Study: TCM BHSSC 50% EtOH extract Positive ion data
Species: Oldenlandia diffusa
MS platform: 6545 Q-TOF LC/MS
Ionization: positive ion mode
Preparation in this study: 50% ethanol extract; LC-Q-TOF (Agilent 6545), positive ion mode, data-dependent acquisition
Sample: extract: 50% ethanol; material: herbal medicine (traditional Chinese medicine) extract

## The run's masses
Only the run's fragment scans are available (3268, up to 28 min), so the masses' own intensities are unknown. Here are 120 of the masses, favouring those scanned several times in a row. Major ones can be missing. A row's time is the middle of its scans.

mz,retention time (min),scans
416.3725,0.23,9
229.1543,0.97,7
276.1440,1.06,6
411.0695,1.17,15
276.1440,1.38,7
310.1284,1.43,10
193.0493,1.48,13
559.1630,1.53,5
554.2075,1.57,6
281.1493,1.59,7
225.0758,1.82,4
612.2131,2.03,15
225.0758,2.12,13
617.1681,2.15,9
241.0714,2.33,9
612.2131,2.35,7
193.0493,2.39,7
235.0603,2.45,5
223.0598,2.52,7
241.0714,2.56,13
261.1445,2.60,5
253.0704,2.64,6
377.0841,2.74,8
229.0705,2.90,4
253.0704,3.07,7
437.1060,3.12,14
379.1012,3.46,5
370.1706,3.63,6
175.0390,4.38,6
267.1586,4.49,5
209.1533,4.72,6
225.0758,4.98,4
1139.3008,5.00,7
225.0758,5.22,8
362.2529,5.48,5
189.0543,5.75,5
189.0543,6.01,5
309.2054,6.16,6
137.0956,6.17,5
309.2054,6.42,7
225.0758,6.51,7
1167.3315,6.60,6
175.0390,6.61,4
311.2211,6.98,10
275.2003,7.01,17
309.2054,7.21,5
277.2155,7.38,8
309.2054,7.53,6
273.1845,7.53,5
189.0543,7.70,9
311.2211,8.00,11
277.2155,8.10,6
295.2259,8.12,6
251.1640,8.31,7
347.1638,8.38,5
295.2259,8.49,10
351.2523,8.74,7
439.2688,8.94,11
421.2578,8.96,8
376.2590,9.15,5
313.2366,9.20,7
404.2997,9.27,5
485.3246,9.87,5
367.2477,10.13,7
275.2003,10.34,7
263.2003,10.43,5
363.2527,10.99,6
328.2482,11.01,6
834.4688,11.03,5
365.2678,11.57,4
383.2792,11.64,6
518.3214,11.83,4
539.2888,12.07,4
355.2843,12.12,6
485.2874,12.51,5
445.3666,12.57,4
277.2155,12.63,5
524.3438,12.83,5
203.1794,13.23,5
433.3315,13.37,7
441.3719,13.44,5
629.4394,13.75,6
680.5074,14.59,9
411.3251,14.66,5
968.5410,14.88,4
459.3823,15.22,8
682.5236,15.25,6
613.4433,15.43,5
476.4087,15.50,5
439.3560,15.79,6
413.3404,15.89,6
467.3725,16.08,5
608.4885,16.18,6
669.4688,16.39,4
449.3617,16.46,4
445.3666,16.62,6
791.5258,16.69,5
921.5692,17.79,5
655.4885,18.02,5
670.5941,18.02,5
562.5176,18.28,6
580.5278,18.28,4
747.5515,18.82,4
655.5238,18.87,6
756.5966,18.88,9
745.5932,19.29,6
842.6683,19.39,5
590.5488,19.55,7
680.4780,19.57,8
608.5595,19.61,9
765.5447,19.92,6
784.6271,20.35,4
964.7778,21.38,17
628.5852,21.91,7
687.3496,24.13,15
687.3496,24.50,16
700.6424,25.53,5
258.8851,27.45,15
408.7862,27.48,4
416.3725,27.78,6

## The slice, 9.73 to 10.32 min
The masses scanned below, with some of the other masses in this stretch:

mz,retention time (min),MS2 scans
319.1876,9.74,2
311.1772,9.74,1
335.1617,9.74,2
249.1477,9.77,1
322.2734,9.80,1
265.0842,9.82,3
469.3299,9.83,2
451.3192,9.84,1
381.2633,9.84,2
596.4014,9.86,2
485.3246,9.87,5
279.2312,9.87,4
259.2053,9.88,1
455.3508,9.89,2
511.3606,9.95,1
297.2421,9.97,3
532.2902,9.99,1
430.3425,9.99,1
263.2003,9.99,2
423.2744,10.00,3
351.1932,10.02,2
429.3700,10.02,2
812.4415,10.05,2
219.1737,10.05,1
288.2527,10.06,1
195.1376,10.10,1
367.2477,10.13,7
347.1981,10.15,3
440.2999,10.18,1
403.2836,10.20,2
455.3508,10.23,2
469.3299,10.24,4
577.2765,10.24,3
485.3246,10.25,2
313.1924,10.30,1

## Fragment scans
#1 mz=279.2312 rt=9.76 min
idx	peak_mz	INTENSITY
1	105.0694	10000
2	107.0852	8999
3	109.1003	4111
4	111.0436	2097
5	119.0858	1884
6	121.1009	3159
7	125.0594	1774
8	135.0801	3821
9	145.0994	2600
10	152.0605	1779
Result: Ion formula C18H31O2+; adduct and structure open.
Peaks:
- m/z 135.0801 C9H11O+ loss of C9H20O
- m/z 125.0594 C7H9O2+ loss of C11H22
- m/z 119.0858 C9H11+ loss of C9H20O2
- m/z 111.0436 C6H7O2+ loss of C12H24
- m/z 109.1003 C8H13+ loss of C10H18O2
- m/z 107.0852 C8H11+ loss of C10H20O2
- m/z 105.0694 C8H9+ loss of C10H22O2

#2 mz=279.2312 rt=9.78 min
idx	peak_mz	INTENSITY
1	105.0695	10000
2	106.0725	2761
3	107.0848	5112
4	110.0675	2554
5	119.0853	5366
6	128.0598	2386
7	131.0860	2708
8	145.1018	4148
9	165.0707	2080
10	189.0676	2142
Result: Ion C18H31O2+, likely [M+H]+ of C18H30O2; structure open.

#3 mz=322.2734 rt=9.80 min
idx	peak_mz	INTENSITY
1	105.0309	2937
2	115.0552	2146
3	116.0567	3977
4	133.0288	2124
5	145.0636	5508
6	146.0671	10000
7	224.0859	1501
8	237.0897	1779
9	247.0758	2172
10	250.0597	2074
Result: Ion formula C20H36NO2+; adduct and structure open. Some main peaks are unassigned, so the spectrum may be mixed.

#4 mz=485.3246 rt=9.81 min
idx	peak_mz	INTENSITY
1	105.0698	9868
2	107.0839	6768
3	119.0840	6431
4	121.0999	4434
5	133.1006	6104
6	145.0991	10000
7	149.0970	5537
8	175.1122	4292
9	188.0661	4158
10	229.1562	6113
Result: Ion formula C30H45O5+; adduct and structure open.

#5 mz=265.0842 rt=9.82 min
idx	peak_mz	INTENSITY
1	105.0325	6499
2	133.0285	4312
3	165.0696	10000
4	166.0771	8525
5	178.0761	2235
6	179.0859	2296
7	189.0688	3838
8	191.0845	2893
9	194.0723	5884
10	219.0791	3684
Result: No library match. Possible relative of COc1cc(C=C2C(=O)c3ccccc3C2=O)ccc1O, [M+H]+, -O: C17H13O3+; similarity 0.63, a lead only. Formula: undetermined. Precursor loses CH2O2 to 219.0791, C2H2O3 to 191.0845. Fragments with one fitting formula: 165.0696 C13H9+.

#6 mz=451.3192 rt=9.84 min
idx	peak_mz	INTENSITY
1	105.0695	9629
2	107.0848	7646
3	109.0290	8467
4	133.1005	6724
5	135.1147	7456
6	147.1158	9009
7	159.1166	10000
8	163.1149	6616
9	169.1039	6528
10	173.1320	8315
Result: Ion formula C30H43O3+; adduct and structure open.

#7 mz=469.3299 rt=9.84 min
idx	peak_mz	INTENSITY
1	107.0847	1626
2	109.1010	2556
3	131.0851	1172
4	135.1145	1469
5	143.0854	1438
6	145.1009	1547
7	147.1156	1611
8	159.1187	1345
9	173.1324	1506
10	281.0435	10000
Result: Ion formula C30H45O4+; adduct and structure open. Some main peaks are unassigned, so the spectrum may be mixed.

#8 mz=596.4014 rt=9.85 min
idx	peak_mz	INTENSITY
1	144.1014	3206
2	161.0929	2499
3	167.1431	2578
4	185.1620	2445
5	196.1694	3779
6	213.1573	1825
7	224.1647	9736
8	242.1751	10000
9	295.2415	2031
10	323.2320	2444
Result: Tentative composition C30H54N5O7+.
Peaks:
- m/z 323.2320 C18H31N2O3+
- m/z 295.2415 C22H31+
- m/z 196.1694 C12H22NO+
- m/z 167.1431 C11H19O+
- m/z 144.1014 C7H14NO2+

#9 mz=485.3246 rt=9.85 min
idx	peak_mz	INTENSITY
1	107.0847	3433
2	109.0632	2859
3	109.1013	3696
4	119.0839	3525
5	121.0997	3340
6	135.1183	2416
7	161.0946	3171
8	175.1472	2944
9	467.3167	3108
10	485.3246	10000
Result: Ion formula C30H45O5+; adduct and structure open.

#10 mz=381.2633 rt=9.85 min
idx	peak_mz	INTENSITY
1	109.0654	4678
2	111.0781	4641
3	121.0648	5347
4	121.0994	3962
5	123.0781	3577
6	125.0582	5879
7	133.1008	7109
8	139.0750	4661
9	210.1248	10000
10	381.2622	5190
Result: Tentative composition C22H37O5+.
Peaks:
- m/z 381.2622 precursor
- m/z 210.1248 C12H18O3+•
- m/z 139.0750 C8H11O2+
- m/z 125.0582 C7H9O2+
- m/z 121.0648 C8H9O+

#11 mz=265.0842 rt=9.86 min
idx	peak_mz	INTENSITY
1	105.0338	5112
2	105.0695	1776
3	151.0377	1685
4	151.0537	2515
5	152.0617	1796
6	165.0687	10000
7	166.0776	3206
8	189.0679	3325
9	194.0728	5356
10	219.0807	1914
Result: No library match. Formula: undetermined. Fragments with one fitting formula: 105.0695 C8H9+.

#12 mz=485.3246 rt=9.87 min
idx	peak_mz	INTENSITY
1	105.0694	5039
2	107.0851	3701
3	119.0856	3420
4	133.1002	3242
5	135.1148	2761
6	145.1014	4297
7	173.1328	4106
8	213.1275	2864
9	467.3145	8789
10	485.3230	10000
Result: Ion formula C30H45O5+; adduct and structure open.
Peaks:
- m/z 485.3230 precursor
- m/z 467.3145 C30H43O4+ loss of H2O
- m/z 145.1014 C11H13+
- m/z 119.0856 C9H11+
- m/z 107.0851 C8H11+
- m/z 105.0694 C8H9+

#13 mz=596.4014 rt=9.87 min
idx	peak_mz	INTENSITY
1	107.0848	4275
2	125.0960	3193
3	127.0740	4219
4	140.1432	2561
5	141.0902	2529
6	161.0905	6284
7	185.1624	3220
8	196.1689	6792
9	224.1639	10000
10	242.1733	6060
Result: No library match. Formula: undetermined. Fragments with one fitting formula: 141.0902 C8H13O2+, 140.1432 C9H18N+, 125.0960 C8H13O+, 107.0848 C8H11+.

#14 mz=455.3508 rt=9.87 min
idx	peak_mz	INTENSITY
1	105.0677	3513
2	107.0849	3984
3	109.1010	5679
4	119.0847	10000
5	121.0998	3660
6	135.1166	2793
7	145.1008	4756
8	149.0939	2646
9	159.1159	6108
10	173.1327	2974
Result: Ion formula C30H47O3+; adduct and structure open.
Peaks:
- m/z 159.1159 C12H15+
- m/z 145.1008 C11H13+
- m/z 135.1166 C10H15+
- m/z 119.0847 C9H11+
- m/z 109.1010 C8H13+
- m/z 107.0849 C8H11+

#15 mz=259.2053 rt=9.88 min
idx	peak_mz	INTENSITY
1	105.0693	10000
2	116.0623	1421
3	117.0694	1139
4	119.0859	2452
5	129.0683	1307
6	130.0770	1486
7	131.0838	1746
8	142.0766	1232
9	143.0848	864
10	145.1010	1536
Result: Ion formula C18H27O+; adduct and structure open.
Peaks:
- m/z 145.1010 C11H13+ loss of C7H14O
- m/z 143.0848 C11H11+ loss of C7H16O
- m/z 142.0766 C11H10+•
- m/z 130.0770 C10H10+•
- m/z 129.0683 C10H9+ loss of C8H18O
- m/z 119.0859 C9H11+ loss of C9H16O
- m/z 117.0694 C9H9+ loss of C9H18O
- m/z 116.0623 C9H8+•
- m/z 105.0693 C8H9+ loss of C10H18O

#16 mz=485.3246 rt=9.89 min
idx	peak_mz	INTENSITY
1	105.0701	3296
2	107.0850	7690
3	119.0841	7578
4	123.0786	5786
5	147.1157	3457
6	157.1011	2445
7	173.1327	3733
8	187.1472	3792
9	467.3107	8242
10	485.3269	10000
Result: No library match. Formula: undetermined. Fragments with one fitting formula: 147.1157 C11H15+, 107.0850 C8H11+.

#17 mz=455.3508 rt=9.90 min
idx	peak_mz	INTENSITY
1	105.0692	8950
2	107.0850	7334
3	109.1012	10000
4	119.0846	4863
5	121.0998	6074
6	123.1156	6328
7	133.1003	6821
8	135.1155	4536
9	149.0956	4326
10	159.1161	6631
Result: Ion C30H47O3+, likely [M+H]+ of C30H46O3; structure open.
Peaks:
- m/z 159.1161 C12H15+
- m/z 149.0956 C10H13O+
- m/z 135.1155 C10H15+
- m/z 123.1156 C9H15+
- m/z 119.0846 C9H11+
- m/z 109.1012 C8H13+
- m/z 107.0850 C8H11+
- m/z 105.0692 C8H9+

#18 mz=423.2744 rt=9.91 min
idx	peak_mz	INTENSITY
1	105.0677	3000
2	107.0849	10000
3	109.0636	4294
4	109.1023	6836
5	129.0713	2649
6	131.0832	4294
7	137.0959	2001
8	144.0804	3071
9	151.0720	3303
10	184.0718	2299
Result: Tentative composition C24H39O6+. This scan alone may not settle the call.

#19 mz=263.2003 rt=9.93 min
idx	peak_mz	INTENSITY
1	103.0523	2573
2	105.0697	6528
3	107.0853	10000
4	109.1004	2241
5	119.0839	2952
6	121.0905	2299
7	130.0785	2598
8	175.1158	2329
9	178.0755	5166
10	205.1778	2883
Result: Tentative composition C17H27O2+.

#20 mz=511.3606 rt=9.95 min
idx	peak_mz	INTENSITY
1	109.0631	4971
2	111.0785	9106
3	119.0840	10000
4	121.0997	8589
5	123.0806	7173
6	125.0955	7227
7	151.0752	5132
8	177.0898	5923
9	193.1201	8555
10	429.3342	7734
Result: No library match. Formula: undetermined. Fragments with one fitting formula: 151.0752 C9H11O2+, 125.0955 C8H13O+.

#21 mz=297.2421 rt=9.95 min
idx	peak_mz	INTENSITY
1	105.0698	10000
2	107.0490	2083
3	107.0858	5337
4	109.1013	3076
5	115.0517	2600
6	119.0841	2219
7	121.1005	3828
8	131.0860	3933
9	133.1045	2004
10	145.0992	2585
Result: Ion formula C18H33O3+; adduct and structure open.
Peaks:
- m/z 119.0841 C9H11+
- m/z 109.1013 C8H13+ loss of C10H20O3
- m/z 107.0858 C8H11+ loss of C10H22O3
- m/z 107.0490 C7H7O+
- m/z 105.0698 C8H9+

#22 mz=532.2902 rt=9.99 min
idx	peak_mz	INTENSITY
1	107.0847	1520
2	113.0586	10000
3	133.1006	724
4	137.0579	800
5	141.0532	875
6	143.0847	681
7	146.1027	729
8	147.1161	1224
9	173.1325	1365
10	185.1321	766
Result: Ion C29H42NO8+, likely [M+NH4]+ of C29H38O8; structure open.
Chance of each structure for C29H38O8 [M+NH4]+:
- iso-Roridine E, CC1=CC(=O)OCC23CCC(C)=CC2OC2CC(OC(=O)C=CC=CC(C(C)O)OCC1)C3(C)C21CO1: 0.13
- other: 0.87
Peaks:
- m/z 185.1321 C14H17+
- m/z 173.1325 C13H17+
- m/z 147.1161 C11H15+
- m/z 143.0847 C11H11+
- m/z 141.0532 C7H9O3+
- m/z 113.0586 C6H9O2+
- m/z 107.0847 C8H11+

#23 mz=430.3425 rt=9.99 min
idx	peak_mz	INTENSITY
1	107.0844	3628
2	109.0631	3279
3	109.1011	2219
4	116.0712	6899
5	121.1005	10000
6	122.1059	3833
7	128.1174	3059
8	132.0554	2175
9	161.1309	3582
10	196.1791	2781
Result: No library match. Formula: undetermined. Fragments with one fitting formula: 128.1174 C6H14N3+, 109.1011 C8H13+, 107.0844 C8H11+.

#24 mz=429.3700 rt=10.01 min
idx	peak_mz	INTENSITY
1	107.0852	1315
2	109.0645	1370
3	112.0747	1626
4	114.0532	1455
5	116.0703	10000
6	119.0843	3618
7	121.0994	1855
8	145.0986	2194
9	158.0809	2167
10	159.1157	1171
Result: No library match. Formula: undetermined. Fragments with one fitting formula: 159.1157 C12H15+, 158.0809 C7H12NO3+, 116.0703 C5H10NO2+, 112.0747 C6H10NO+, 109.0645 C7H9O+, 107.0852 C8H11+.

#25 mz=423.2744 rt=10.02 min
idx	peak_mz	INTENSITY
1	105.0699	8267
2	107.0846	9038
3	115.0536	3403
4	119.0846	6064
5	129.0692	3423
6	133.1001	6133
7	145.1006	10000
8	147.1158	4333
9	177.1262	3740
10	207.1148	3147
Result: Tentative composition C24H39O6+. This scan alone may not settle the call.
Peaks:
- m/z 207.1148 C16H15+
- m/z 177.1262 C12H17O+
- m/z 147.1158 C11H15+
- m/z 145.1006 C11H13+
- m/z 129.0692 C10H9+
- m/z 119.0846 C9H11+
- m/z 115.0536 C9H7+
- m/z 107.0846 C8H11+
- m/z 105.0699 C8H9+

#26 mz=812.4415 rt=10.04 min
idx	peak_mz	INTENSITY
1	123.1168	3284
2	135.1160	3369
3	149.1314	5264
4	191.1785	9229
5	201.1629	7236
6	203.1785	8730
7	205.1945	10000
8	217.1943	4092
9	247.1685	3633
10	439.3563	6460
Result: Ion C41H66NO15+, likely [M+NH4]+ of C41H62O15; structure open. Class: Prenol lipids.
Chance of each structure for C41H62O15 [M+NH4]+:
- Betavulgaroside IV, CC1(C)CCC2(C(=O)O)CCC3(C)C(=CCC4C5(C)CCC(OC6OC(C(=O)O)C(O)C(OC(OCC(=O)O)C(O)C(=O)O)C6O)C(C)(C)C5CCC43C)C2C1: 0.43
- CC1C(OC2OC(C(=O)O)C(O)C(O)C2OC2OC(C(=O)O)C(O)C(O)C2O)CCC2(C)C1CCC1(C)C2CC=C2C3CC(C)(C(=O)O)CCC3(C)CCC21C: 0.07
- other: 0.50
Peaks:
- m/z 439.3563 C30H47O2+
- m/z 247.1685 C16H23O2+
- m/z 217.1943 C16H25+
- m/z 205.1945 C15H25+
- m/z 203.1785 C15H23+
- m/z 201.1629 C15H21+
- m/z 191.1785 C14H23+
- m/z 149.1314 C11H17+
- m/z 135.1160 C10H15+
- m/z 123.1168 C9H15+

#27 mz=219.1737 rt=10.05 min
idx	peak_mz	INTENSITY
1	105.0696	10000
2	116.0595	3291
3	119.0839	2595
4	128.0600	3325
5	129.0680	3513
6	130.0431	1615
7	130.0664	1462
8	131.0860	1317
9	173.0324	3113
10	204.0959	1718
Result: Tentative composition C15H23O+. Some main peaks are unassigned, so the spectrum may be mixed.

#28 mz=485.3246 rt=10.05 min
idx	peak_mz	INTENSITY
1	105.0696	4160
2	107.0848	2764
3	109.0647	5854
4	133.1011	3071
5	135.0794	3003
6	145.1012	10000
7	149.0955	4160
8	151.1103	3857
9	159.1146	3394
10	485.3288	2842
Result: Ion formula C30H45O5+; adduct and structure open.
Peaks:
- m/z 485.3288 precursor
- m/z 151.1103 C10H15O+
- m/z 149.0955 C10H13O+
- m/z 145.1012 C11H13+
- m/z 135.0794 C9H11O+
- m/z 109.0647 C7H9O+
- m/z 107.0848 C8H11+
- m/z 105.0696 C8H9+

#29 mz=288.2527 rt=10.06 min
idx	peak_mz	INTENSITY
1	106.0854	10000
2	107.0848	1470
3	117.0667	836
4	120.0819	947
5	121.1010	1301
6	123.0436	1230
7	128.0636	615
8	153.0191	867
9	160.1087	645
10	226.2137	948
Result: Ion C16H34NO3+, likely [M+H]+ of C16H33NO3; structure open.
Chance of each structure for C16H33NO3 [M+H]+:
- Lauryl diethanolamide, CCCCCCCCCCCC(=O)N(CCO)CCO: 0.44
- N-[2-(2-hydroxyethoxy)ethyl]dodecanamide, CCCCCCCCCCCC(=O)NCCOCCO: 0.16
- other: 0.40
Peaks:
- m/z 107.0848 C8H11+
- m/z 106.0854 C4H12NO2+ loss of C12H22O

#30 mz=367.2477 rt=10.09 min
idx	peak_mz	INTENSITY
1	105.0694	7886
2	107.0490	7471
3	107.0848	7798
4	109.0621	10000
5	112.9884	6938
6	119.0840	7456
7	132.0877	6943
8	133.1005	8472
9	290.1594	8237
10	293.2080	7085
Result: Tentative composition C21H35O5+. This scan alone may not settle the call. Some main peaks are unassigned, so the spectrum may be mixed.

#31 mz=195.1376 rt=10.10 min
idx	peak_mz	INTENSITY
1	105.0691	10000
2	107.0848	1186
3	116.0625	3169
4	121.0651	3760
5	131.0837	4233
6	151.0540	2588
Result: Ion C12H19O2+, likely [M+H]+ of C12H18O2; structure open.
Chance of each structure for C12H18O2 [M+H]+:
- Sedanolide, CCCCC1OC(=O)C2=CCCCC21: 0.46
- 9-hydroxy-6,10-dimethylspiro[4.5]dec-2-en-4-one, CC1CCC(O)C(C)C12CC=CC2=O: 0.07
- other: 0.47
Peaks:
- m/z 121.0651 C8H9O+ loss of C4H10O
- m/z 107.0848 C8H11+ loss of C4H8O2
- m/z 105.0691 C8H9+ loss of C4H10O2

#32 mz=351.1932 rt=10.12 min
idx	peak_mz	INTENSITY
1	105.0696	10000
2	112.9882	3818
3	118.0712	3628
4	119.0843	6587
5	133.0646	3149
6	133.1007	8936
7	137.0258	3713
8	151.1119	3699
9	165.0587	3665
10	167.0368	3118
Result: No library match. Formula: undetermined. Fragments with one fitting formula: 105.0696 C8H9+.

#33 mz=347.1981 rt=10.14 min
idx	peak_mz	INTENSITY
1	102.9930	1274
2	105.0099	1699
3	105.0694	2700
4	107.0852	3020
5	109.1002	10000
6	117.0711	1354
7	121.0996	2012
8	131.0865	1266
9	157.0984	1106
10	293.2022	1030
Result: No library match. Formula: undetermined. Fragments with one fitting formula: 109.1002 C8H13+, 107.0852 C8H11+, 105.0694 C8H9+.

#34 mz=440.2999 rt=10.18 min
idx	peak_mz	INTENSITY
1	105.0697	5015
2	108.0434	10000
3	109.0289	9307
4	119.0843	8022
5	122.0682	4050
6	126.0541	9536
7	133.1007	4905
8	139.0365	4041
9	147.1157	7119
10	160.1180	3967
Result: Tentative composition C24H42NO6+.
Peaks:
- m/z 147.1157 C11H15+
- m/z 119.0843 C9H11+
- m/z 105.0697 C8H9+

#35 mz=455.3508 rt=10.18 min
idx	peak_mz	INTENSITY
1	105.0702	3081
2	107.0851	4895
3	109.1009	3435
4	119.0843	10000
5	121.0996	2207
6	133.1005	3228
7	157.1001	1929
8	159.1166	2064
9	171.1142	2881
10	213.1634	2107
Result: Ion formula C30H47O3+; adduct and structure open.
Peaks:
- m/z 213.1634 C16H21+
- m/z 159.1166 C12H15+
- m/z 157.1001 C12H13+
- m/z 119.0843 C9H11+
- m/z 109.1009 C8H13+
- m/z 107.0851 C8H11+
- m/z 105.0702 C8H9+

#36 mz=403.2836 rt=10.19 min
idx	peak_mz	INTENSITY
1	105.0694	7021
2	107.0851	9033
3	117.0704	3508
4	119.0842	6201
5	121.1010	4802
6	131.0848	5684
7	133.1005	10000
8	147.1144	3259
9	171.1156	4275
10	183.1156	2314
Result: Ion C25H39O4+, likely [M+H]+ of C25H38O4; structure open.
Peaks:
- m/z 183.1156 C14H15+
- m/z 171.1156 C13H15+
- m/z 131.0848 C10H11+
- m/z 119.0842 C9H11+
- m/z 107.0851 C8H11+
- m/z 105.0694 C8H9+

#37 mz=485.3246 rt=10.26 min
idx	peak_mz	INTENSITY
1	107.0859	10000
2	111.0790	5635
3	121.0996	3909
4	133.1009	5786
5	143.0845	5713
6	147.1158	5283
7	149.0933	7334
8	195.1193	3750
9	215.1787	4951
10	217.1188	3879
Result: Ion formula C30H45O5+; adduct and structure open.
Peaks:
- m/z 215.1787 C16H23+
- m/z 147.1158 C11H15+
- m/z 143.0845 C11H11+
- m/z 111.0790 C7H11O+
- m/z 107.0859 C8H11+

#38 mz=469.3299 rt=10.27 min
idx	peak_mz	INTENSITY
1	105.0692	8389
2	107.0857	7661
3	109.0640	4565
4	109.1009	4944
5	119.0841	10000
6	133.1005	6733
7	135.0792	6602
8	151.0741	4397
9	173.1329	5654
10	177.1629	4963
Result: Ion formula C30H45O4+; adduct and structure open.
Peaks:
- m/z 177.1629 C13H21+
- m/z 151.0741 C9H11O2+
- m/z 135.0792 C9H11O+
- m/z 119.0841 C9H11+
- m/z 109.1009 C8H13+
- m/z 109.0640 C7H9O+
- m/z 107.0857 C8H11+
- m/z 105.0692 C8H9+

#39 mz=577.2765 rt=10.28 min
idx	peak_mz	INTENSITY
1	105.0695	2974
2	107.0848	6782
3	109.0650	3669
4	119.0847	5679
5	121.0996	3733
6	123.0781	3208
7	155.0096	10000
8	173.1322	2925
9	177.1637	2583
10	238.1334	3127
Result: Tentative composition C32H42NaO8+.
Peaks:
- m/z 238.1334 C17H18O+•
- m/z 177.1637 C13H21+
- m/z 173.1322 C13H17+
- m/z 123.0781 C6H12NaO+
- m/z 119.0847 C9H11+
- m/z 109.0650 C7H9O+
- m/z 107.0848 C8H11+
- m/z 105.0695 C8H9+

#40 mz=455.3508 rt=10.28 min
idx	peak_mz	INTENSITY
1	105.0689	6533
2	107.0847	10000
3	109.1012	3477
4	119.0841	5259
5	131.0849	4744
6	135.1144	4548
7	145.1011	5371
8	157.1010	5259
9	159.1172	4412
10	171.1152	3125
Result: Ion formula C30H47O3+; adduct and structure open.

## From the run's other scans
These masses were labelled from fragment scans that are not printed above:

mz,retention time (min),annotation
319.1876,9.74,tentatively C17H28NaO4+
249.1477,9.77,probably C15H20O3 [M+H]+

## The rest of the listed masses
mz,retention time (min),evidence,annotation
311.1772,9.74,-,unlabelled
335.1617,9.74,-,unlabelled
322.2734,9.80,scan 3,probably C20H36NO2+ (the spectrum may be mixed)
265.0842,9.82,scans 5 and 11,unlabelled
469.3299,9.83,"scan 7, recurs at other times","probably C30H45O4+ (the spectrum may be mixed) (perhaps background, or a peak's tail)"
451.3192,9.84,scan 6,probably C30H43O3+
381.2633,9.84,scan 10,tentatively C22H37O5+
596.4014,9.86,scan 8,tentatively C30H54N5O7+
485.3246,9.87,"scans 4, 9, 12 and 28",probably C30H45O5+
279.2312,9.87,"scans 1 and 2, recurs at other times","probably C18H30O2 [M+H]+ (perhaps background, or a peak's tail)"
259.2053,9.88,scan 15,C18H27O+
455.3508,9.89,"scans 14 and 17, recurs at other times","probably C30H46O3 [M+H]+ (perhaps background, or a peak's tail)"
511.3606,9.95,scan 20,unlabelled
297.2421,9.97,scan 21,C18H33O3+
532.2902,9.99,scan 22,probably C29H38O8 [M+NH4]+
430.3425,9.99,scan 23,unlabelled
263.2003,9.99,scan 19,tentatively C17H27O2+
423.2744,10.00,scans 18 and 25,tentatively C24H39O6+
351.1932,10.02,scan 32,unlabelled
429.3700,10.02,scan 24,unlabelled
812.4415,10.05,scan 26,probably C41H62O15 [M+NH4]+
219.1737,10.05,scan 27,tentatively C15H23O+ (the spectrum may be mixed)
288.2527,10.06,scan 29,probably C16H33NO3 [M+H]+
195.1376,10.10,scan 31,probably C12H18O2 [M+H]+
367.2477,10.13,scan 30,tentatively C21H35O5+ (the spectrum may be mixed)
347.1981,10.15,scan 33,unlabelled
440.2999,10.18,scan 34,tentatively C24H42NO6+
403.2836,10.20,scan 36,probably C25H38O4 [M+H]+
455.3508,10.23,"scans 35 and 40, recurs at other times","C30H47O3+ (perhaps background, or a peak's tail)"
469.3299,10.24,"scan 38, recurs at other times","C30H45O4+ (perhaps background, or a peak's tail)"
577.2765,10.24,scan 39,tentatively C32H42NaO8+
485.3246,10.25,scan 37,C30H45O5+
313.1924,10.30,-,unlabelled